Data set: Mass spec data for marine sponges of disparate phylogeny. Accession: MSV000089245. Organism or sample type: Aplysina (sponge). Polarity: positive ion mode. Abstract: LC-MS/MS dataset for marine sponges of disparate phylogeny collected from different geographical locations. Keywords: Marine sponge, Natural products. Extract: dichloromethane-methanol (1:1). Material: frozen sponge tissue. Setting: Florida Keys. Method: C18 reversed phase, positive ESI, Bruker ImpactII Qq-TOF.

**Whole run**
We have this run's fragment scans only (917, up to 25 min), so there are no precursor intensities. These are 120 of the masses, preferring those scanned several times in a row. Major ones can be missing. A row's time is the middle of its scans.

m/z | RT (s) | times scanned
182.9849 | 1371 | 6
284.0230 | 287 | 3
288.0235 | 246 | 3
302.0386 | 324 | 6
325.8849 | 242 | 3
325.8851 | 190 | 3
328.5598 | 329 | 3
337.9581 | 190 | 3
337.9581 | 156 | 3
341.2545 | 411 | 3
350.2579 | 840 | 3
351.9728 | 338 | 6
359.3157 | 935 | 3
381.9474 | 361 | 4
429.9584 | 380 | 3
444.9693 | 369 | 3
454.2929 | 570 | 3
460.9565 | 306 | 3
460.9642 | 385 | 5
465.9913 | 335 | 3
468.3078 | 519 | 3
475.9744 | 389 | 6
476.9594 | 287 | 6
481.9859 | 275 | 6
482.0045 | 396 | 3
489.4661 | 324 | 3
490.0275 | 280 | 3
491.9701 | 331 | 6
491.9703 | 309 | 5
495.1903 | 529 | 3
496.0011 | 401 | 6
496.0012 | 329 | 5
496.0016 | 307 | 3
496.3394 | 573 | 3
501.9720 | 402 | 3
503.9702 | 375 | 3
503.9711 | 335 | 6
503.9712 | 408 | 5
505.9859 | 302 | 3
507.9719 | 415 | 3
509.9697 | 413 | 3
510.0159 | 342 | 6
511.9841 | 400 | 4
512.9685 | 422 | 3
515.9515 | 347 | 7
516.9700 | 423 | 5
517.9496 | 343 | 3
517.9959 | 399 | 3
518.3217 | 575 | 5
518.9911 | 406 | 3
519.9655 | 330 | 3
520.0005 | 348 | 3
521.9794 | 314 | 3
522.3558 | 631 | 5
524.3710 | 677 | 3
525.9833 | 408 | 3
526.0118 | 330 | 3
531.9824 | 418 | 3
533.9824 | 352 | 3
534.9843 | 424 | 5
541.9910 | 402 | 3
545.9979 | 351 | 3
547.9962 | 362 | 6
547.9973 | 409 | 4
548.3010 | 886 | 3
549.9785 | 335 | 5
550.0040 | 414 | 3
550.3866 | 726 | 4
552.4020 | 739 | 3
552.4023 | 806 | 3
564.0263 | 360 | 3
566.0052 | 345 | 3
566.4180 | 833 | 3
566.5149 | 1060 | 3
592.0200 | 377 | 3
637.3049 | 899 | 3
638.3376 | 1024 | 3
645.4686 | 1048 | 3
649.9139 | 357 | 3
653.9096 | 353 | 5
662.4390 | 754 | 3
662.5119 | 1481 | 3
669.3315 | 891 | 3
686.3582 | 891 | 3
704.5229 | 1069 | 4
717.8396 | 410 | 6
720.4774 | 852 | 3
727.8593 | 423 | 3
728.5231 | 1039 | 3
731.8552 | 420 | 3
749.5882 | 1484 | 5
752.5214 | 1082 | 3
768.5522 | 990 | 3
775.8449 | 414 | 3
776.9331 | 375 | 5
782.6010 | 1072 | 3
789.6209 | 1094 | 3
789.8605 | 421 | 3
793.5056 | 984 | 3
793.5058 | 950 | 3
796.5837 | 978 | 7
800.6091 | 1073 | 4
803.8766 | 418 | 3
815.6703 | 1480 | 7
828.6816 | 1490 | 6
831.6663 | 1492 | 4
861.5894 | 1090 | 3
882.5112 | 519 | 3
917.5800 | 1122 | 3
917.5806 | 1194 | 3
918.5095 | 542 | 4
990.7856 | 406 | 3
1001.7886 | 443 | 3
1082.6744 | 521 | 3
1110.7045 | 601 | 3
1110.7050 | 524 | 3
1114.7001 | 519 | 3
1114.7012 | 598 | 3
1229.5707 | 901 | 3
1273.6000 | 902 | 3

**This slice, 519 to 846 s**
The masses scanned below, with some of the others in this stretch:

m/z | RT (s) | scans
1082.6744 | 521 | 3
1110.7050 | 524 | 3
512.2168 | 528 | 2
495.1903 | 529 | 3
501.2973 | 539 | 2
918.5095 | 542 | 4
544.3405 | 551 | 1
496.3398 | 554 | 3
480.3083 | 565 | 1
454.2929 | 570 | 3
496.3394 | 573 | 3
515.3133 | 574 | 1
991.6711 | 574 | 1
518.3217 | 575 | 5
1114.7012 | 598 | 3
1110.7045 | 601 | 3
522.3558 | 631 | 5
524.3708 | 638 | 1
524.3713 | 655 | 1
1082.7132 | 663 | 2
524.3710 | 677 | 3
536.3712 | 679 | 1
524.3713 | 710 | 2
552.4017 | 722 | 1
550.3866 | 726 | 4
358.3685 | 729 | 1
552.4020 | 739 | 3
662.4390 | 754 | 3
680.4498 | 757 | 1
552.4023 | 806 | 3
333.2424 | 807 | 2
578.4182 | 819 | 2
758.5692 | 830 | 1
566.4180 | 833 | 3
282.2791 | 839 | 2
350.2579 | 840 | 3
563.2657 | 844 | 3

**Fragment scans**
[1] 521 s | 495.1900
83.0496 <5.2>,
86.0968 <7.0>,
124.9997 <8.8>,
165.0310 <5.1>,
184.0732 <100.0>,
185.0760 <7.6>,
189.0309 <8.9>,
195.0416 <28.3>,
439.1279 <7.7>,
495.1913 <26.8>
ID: Tentative composition C24H28N6O4P+. This ion alone may not settle the call. (p = 0.55).
Peak formulas, by exact mass:
  83.0496 = C5H7O+
  86.0968 = C5H12N+
  124.9997 = C2H6O4P+
  165.0310 = C5H10O4P+
  184.0732 = C5H15NO4P+
  189.0309 = C7H10O4P+
  439.1279 = C20H20N6O4P+ loss of C4H8
  495.1913 = precursor

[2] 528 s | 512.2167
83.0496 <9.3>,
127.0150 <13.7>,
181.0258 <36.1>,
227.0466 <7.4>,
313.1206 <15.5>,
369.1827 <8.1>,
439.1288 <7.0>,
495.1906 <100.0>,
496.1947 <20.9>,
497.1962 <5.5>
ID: Tentative composition C24H31N7O4P+. This ion alone may not settle the call. (p = 0.74).
Peak formulas, by exact mass:
  83.0496 = C5H7O+
  127.0150 = C2H8O4P+
  227.0466 = C10H12O4P+
  439.1288 = C20H20N6O4P+ loss of C4H11N
  495.1906 = C24H28N6O4P+ loss of NH3

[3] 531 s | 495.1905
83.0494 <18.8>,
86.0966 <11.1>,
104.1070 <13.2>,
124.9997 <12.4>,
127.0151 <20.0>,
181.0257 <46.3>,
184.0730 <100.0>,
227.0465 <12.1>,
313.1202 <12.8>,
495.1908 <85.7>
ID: Tentative composition C24H28N6O4P+. This ion alone may not settle the call. (p = 0.73).
Peak formulas, by exact mass:
  83.0494 = C5H7O+
  86.0966 = C5H12N+
  104.1070 = C5H14NO+
  124.9997 = C2H6O4P+
  127.0151 = C2H8O4P+
  184.0730 = C5H15NO4P+
  227.0465 = C10H12O4P+
  495.1908 = precursor

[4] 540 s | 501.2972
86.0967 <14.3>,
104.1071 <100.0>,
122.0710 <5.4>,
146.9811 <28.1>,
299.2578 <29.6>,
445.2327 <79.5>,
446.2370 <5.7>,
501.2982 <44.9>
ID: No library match. No confident formula. Low-mass fragments fit 122.0710 C6H8N3+, 104.1071 C5H14NO+, 86.0967 C5H12N+. Commonly read as 104.1071 (choline), though other structures fit.

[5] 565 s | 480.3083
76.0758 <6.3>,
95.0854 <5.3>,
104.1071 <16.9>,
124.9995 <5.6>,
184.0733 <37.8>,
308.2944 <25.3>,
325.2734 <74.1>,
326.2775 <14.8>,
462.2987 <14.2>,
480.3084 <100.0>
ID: Fragments are those of a lysophosphatidylcholine. Mass fits LPC 15:1, C23H46NO7P, as [M+H]+.
Peak formulas, by exact mass:
  76.0758 = C3H10NO+
  95.0854 = C7H11+
  104.1071 = C5H14NO+
  124.9995 = C2H6O4P+
  184.0733 = C5H15NO4P+
  308.2944 = C20H38NO+ loss of C3H9O6P
  325.2734 = C20H37O3+ loss of C3H10NO4P
  462.2987 = C23H45NO6P+ loss of H2O
  480.3084 = precursor

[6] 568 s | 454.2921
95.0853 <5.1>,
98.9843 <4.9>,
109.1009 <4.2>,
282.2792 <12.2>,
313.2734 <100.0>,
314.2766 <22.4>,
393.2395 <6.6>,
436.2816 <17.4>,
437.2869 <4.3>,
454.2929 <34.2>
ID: lysophosphatidylethanolamine; LPE 16:0; C21H44NO7P; [M+H]+.
Peak formulas, by exact mass:
  95.0853 = C7H11+
  98.9843 = H4O4P+
  109.1009 = C8H13+
  282.2792 = C18H36NO+ loss of C3H9O6P
  313.2734 = C19H37O3+ loss of C2H8NO4P
  393.2395 = C19H38O6P+ loss of C2H7NO
  436.2816 = C21H43NO6P+ loss of H2O
  454.2929 = precursor

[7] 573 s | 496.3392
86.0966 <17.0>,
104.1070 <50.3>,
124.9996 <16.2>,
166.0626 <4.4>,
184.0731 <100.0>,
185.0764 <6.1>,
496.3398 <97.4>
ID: lysophosphatidylcholine; LPC 16:0; C24H50NO7P; [M+H]+. The spectrum gives chain length, not branching or attachment site.
Peak formulas, by exact mass:
  86.0966 = C5H12N+
  104.1070 = C5H14NO+
  124.9996 = C2H6O4P+
  166.0626 = C5H13NO3P+
  184.0731 = C5H15NO4P+
  496.3398 = precursor

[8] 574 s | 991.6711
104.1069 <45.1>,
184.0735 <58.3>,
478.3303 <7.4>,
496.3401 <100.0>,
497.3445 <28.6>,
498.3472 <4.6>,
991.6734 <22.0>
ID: Elutes with scan 7, and together they fit one molecule, C24H50NO7P, as [M+H]+ there and [2M+H]+ here. So this ion is probably C48H101N2O14P2+.
Peak formulas, by exact mass:
  104.1069 = C5H14NO+
  184.0735 = C5H15NO4P+
  496.3401 = C24H51NO7P+
  991.6734 = precursor

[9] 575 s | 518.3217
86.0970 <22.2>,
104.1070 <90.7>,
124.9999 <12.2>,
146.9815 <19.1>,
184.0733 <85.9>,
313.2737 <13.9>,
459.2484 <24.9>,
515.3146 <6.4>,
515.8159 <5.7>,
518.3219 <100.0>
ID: Elutes with scan 7, and together they fit one molecule, C24H50NO7P, as [M+H]+ there and [M+Na]+ here. From this scan alone: Likely formula C26H48NO7P ([M+H]+, ion C26H49NO7P+). (p = 0.87). Class: Glycerophospholipids.
Peak formulas, by exact mass:
  86.0970 = C5H12N+
  104.1070 = C5H14NO+
  124.9999 = C2H6O4P+
  184.0733 = C5H15NO4P+
  313.2737 = C19H37O3+
  518.3219 = precursor

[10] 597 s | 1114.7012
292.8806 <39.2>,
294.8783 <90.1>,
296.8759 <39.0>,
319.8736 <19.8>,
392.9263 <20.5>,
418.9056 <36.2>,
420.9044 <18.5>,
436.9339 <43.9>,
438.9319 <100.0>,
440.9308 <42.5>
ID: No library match. No confident formula.

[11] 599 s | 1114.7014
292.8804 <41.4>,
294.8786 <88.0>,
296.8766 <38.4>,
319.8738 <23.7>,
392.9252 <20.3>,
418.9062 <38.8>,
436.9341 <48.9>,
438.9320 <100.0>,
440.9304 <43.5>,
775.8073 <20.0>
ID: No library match. No confident formula.

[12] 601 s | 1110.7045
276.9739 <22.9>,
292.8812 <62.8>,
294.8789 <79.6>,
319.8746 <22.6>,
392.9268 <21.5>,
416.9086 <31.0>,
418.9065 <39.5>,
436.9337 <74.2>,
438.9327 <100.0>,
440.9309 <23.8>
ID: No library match. No confident formula.

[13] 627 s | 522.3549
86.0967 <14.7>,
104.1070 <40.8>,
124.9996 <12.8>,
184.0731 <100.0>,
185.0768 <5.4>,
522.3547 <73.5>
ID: Lipid: LPC 18:1 (C26H52NO7P, [M+H]+). The chain is known only by its carbons and double bonds.
Peak formulas, by exact mass:
  86.0967 = C5H12N+
  104.1070 = C5H14NO+
  124.9996 = C2H6O4P+
  184.0731 = C5H15NO4P+
  522.3547 = precursor

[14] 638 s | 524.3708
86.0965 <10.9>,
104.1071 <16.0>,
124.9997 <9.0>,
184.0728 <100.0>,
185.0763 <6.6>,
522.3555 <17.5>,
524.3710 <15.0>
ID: LPC 18:0, C26H54NO7P, [M+H]+; lysophosphatidylcholine by its class-specific fragments. Branching and the place of the chain on the backbone are not determined.
Peak formulas, by exact mass:
  86.0965 = C5H12N+
  104.1071 = C5H14NO+
  124.9997 = C2H6O4P+
  184.0728 = C5H15NO4P+
  524.3710 = precursor

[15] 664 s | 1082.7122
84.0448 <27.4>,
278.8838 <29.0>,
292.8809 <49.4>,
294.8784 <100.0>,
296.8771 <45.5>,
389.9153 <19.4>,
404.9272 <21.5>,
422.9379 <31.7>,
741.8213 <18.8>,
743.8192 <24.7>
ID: Tentative composition C62H100NO14+. This ion alone may not settle the call. Some main peaks are unassigned, so the spectrum may be mixed.

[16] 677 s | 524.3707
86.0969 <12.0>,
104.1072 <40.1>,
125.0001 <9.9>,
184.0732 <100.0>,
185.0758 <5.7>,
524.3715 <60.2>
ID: lysophosphatidylcholine; LPC 18:0; C26H54NO7P; [M+H]+.
Peak formulas, by exact mass:
  86.0969 = C5H12N+
  104.1072 = C5H14NO+
  125.0001 = C2H6O4P+
  184.0732 = C5H15NO4P+
  524.3715 = precursor

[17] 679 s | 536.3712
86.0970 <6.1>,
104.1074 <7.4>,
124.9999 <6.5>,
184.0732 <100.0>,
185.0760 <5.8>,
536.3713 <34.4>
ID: Level 3: LPC 19:1 | C27H54NO7P | [M+H]+. The chain is known only by its carbons and double bonds.
Peak formulas, by exact mass:
  86.0970 = C5H12N+
  104.1074 = C5H14NO+
  124.9999 = C2H6O4P+
  184.0732 = C5H15NO4P+
  536.3713 = precursor

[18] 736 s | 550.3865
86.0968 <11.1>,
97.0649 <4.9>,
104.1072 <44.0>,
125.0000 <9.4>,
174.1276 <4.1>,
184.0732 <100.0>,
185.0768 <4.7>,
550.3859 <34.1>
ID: Lipid: LPC 20:1 (C28H56NO7P, [M+H]+). The chain is known only by its carbons and double bonds.
Peak formulas, by exact mass:
  86.0968 = C5H12N+
  97.0649 = C6H9O+
  104.1072 = C5H14NO+
  125.0000 = C2H6O4P+
  174.1276 = C12H16N+
  184.0732 = C5H15NO4P+
  550.3859 = precursor

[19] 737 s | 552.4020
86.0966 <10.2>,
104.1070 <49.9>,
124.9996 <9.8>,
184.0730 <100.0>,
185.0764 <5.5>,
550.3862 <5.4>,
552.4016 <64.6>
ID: Level 3: LPC 20:0 | C28H58NO7P | [M+H]+. The spectrum gives chain length, not branching or attachment site.
Peak formulas, by exact mass:
  86.0966 = C5H12N+
  104.1070 = C5H14NO+
  124.9996 = C2H6O4P+
  184.0730 = C5H15NO4P+
  552.4016 = precursor

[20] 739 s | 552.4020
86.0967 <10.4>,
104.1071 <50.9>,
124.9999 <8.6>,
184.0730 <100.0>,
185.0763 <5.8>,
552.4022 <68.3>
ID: lysophosphatidylcholine; LPC 20:0; C28H58NO7P; [M+H]+.
Peak formulas, by exact mass:
  86.0967 = C5H12N+
  104.1071 = C5H14NO+
  124.9999 = C2H6O4P+
  184.0730 = C5H15NO4P+
  552.4022 = precursor

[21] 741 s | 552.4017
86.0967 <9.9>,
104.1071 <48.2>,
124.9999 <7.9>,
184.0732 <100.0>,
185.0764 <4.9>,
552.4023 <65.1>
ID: Level 3: LPC 20:0 | C28H58NO7P | [M+H]+. The spectrum gives chain length, not branching or attachment site.
Peak formulas, by exact mass:
  86.0967 = C5H12N+
  104.1071 = C5H14NO+
  124.9999 = C2H6O4P+
  184.0732 = C5H15NO4P+
  552.4023 = precursor

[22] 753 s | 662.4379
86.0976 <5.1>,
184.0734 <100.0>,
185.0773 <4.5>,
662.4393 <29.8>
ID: Probably PS O-28:2, C34H64NO9P, as [M+H]+. (p = 0.74).
Peak formulas, by exact mass:
  184.0734 = C5H15NO4P+
  662.4393 = precursor

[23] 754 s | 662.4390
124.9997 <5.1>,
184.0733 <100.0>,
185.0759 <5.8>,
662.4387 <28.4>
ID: Probably PS O-28:2, C34H64NO9P, as [M+H]+. (p = 0.74).
Peak formulas, by exact mass:
  124.9997 = C2H6O4P+
  184.0733 = C5H15NO4P+
  662.4387 = precursor

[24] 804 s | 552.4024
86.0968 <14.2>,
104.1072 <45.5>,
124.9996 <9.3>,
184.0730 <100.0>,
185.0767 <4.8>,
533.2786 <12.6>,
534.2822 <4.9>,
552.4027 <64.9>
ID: lysophosphatidylcholine; LPC 20:0; C28H58NO7P; [M+H]+.
Peak formulas, by exact mass:
  86.0968 = C5H12N+
  104.1072 = C5H14NO+
  124.9996 = C2H6O4P+
  184.0730 = C5H15NO4P+
  552.4027 = precursor

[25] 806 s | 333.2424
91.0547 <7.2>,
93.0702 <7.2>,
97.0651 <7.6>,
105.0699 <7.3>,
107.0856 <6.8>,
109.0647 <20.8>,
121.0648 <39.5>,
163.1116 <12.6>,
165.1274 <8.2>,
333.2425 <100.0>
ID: Likely formula C21H32O3 ([M+H]+, ion C21H33O3+). (p = 0.73).
Peak formulas, by exact mass:
  91.0547 = C7H7+
  93.0702 = C7H9+
  97.0651 = C6H9O+
  105.0699 = C8H9+
  107.0856 = C8H11+
  109.0647 = C7H9O+
  121.0648 = C8H9O+
  163.1116 = C11H15O+ loss of C10H18O2
  165.1274 = C11H17O+ loss of C10H16O2
  333.2425 = precursor

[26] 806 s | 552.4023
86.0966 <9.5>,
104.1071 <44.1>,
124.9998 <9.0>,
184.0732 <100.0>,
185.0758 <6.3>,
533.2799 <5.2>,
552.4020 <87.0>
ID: Lipid: LPC 20:0 (C28H58NO7P, [M+H]+). The spectrum gives chain length, not branching or attachment site.
Peak formulas, by exact mass:
  86.0966 = C5H12N+
  104.1071 = C5H14NO+
  124.9998 = C2H6O4P+
  184.0732 = C5H15NO4P+
  552.4020 = precursor

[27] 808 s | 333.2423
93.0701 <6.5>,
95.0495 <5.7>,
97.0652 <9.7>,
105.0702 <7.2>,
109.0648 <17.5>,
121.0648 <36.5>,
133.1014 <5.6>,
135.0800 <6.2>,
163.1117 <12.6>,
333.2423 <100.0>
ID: Likely formula C21H32O3 ([M+H]+, ion C21H33O3+). (p = 0.73).
Peak formulas, by exact mass:
  93.0701 = C7H9+
  95.0495 = C6H7O+
  97.0652 = C6H9O+
  105.0702 = C8H9+
  109.0648 = C7H9O+
  121.0648 = C8H9O+
  133.1014 = C10H13+
  135.0800 = C9H11O+ loss of C12H22O2
  163.1117 = C11H15O+ loss of C10H18O2
  333.2423 = precursor

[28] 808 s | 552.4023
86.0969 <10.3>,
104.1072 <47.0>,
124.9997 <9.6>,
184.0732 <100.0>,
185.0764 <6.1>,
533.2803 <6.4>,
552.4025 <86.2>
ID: Fragments are those of a lysophosphatidylcholine. Mass fits LPC 20:0, C28H58NO7P, as [M+H]+. Branching and the place of the chain on the backbone are not determined.
Peak formulas, by exact mass:
  86.0969 = C5H12N+
  104.1072 = C5H14NO+
  124.9997 = C2H6O4P+
  184.0732 = C5H15NO4P+
  552.4025 = precursor

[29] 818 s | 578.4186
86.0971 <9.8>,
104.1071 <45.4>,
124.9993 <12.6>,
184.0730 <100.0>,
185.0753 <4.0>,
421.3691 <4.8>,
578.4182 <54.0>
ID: [M+H]+ of LPC 22:1, C30H60NO7P (rule-based lipid annotation). Double-bond position and branching are not determined.
Peak formulas, by exact mass:
  86.0971 = C5H12N+
  104.1071 = C5H14NO+
  124.9993 = C2H6O4P+
  184.0730 = C5H15NO4P+
  421.3691 = C27H49O3+
  578.4182 = precursor

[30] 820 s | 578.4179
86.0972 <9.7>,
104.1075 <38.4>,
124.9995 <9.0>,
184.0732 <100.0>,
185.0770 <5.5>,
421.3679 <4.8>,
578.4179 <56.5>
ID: Lipid: LPC 22:1 (C30H60NO7P, [M+H]+). The chain is known only by its carbons and double bonds.
Peak formulas, by exact mass:
  86.0972 = C5H12N+
  104.1075 = C5H14NO+
  124.9995 = C2H6O4P+
  184.0732 = C5H15NO4P+
  421.3679 = C27H49O3+
  578.4179 = precursor

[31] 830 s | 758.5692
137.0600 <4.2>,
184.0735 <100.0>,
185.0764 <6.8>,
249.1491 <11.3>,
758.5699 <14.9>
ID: [M+H]+ of PC 34:2, C42H80NO8P. (p = 0.90).
Peak formulas, by exact mass:
  137.0600 = C8H9O2+
  184.0735 = C5H15NO4P+
  249.1491 = C15H21O3+
  758.5699 = precursor

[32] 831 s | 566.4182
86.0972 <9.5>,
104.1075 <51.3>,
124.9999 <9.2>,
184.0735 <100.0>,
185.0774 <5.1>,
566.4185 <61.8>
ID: LPC 21:0, C29H60NO7P, [M+H]+; lysophosphatidylcholine by its class-specific fragments. Branching and the place of the chain on the backbone are not determined.
Peak formulas, by exact mass:
  86.0972 = C5H12N+
  104.1075 = C5H14NO+
  124.9999 = C2H6O4P+
  184.0735 = C5H15NO4P+
  566.4185 = precursor

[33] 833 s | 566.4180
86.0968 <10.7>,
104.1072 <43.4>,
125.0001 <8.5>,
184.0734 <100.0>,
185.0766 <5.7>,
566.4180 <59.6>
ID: [M+H]+ of LPC 21:0, C29H60NO7P (rule-based lipid annotation). The spectrum gives chain length, not branching or attachment site.
Peak formulas, by exact mass:
  86.0968 = C5H12N+
  104.1072 = C5H14NO+
  125.0001 = C2H6O4P+
  184.0734 = C5H15NO4P+
  566.4180 = precursor

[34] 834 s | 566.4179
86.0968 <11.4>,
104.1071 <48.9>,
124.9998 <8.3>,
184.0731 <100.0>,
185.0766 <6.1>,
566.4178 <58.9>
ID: LPC 21:0, C29H60NO7P, [M+H]+; lysophosphatidylcholine by its class-specific fragments. The spectrum gives chain length, not branching or attachment site.
Peak formulas, by exact mass:
  86.0968 = C5H12N+
  104.1071 = C5H14NO+
  124.9998 = C2H6O4P+
  184.0731 = C5H15NO4P+
  566.4178 = precursor

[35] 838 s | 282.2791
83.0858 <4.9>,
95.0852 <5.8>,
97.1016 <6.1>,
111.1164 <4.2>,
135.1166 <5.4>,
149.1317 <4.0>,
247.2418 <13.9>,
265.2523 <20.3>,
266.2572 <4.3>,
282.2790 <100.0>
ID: A weak lead: FA 18:1 amide, C18H35NO, [M+H]+. (p = 0.57).
Peak formulas, by exact mass:
  83.0858 = C6H11+ loss of C12H25NO
  95.0852 = C7H11+ loss of C11H25NO
  97.1016 = C7H13+ loss of C11H23NO
  111.1164 = C8H15+ loss of C10H21NO
  135.1166 = C10H15+
  149.1317 = C11H17+
  247.2418 = C18H31+ loss of H2O + NH3
  265.2523 = C18H33O+ loss of NH3
  282.2790 = precursor

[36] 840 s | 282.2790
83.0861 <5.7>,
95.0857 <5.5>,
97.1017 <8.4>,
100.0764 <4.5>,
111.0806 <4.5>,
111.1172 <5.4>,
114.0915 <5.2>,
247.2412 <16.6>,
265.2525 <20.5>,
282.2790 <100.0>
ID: Ion formula C18H36NO+; adduct and structure open. (p = 1.00). Class: Fatty Acyls.
Peak formulas, by exact mass:
  83.0861 = C6H11+ loss of C12H25NO
  95.0857 = C7H11+ loss of C11H25NO
  97.1017 = C7H13+ loss of C11H23NO
  100.0764 = C5H10NO+ loss of C13H26
  111.0806 = C7H11O+ loss of C11H25N
  111.1172 = C8H15+ loss of C10H21NO
  114.0915 = C6H12NO+ loss of C12H24
  247.2412 = C18H31+ loss of H2O + NH3
  265.2525 = C18H33O+ loss of NH3
  282.2790 = precursor

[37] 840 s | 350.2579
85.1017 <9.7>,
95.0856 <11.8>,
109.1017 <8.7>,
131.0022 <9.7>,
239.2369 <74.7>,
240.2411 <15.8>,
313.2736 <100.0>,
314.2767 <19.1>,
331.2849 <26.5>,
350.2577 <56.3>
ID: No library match. No confident formula. Low-mass fragments fit 109.1017 C8H13+, 95.0856 C7H11+, 85.1017 C6H13+.

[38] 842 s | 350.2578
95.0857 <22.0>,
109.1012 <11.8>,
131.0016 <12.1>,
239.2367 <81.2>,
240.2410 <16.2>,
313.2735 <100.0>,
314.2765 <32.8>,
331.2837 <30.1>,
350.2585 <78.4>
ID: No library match. No confident formula. Low-mass fragments fit 109.1012 C8H13+, 95.0857 C7H11+.

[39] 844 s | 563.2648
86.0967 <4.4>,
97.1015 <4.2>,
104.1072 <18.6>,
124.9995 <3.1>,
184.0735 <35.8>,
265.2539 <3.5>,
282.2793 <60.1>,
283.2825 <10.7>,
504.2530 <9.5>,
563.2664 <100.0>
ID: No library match. No confident formula. Low-mass fragments fit 104.1072 C5H14NO+, 97.1015 C7H13+, 86.0967 C5H12N+. Commonly read as 104.1072 (choline), though other structures fit.

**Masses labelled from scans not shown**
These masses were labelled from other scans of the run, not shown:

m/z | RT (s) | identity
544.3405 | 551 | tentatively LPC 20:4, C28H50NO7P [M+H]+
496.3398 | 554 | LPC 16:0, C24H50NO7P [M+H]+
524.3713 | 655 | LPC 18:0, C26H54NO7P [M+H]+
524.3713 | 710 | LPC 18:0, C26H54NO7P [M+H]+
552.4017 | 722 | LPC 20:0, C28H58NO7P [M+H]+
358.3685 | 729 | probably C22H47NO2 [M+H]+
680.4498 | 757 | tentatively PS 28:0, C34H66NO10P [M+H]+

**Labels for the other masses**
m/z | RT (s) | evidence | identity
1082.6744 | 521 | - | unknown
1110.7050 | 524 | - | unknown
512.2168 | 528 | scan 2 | tentatively C24H31N7O4P+
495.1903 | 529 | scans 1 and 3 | tentatively C24H28N6O4P+
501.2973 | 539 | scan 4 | unknown
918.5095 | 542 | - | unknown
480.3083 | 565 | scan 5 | LPC 15:1, C23H46NO7P [M+H]+
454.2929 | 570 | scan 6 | LPE 16:0, C21H44NO7P [M+H]+
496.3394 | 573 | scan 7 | LPC 16:0, C24H50NO7P [M+H]+
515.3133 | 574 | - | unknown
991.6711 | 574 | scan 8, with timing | probably [2M+H]+ of the molecule that gives 496.3394 (LPC 16:0)
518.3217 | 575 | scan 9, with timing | probably C26H48NO7P [M+H]+, though it may just be [M+Na]+ of the molecule that gives 496.3394 (LPC 16:0)
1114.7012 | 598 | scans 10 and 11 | unknown
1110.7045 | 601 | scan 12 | unknown
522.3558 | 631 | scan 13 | LPC 18:1, C26H52NO7P [M+H]+
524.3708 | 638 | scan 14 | LPC 18:0, C26H54NO7P [M+H]+
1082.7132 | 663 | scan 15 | tentatively C62H100NO14+ (the spectrum may be mixed)
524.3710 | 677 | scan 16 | LPC 18:0, C26H54NO7P [M+H]+
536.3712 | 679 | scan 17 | LPC 19:1, C27H54NO7P [M+H]+
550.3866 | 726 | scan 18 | LPC 20:1, C28H56NO7P [M+H]+
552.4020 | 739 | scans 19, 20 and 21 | LPC 20:0, C28H58NO7P [M+H]+
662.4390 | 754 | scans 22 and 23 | likely PS O-28:2, C34H64NO9P [M+H]+
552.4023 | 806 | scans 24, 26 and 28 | LPC 20:0, C28H58NO7P [M+H]+
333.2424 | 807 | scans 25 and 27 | probably C21H32O3 [M+H]+
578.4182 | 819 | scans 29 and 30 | LPC 22:1, C30H60NO7P [M+H]+
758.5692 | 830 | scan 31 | PC 34:2, C42H80NO8P [M+H]+
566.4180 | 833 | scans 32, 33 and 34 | LPC 21:0, C29H60NO7P [M+H]+
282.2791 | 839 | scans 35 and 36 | tentatively FA 18:1 amide, C18H35NO [M+H]+, usually a lab contaminant
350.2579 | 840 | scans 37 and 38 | unknown
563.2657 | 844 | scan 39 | unknown

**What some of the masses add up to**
- At 573 s, 2 masses probably come from one molecule, LPC 16:0 (C24H50NO7P): 496.3394 [M+H]+ and 991.6711 [2M+H]+.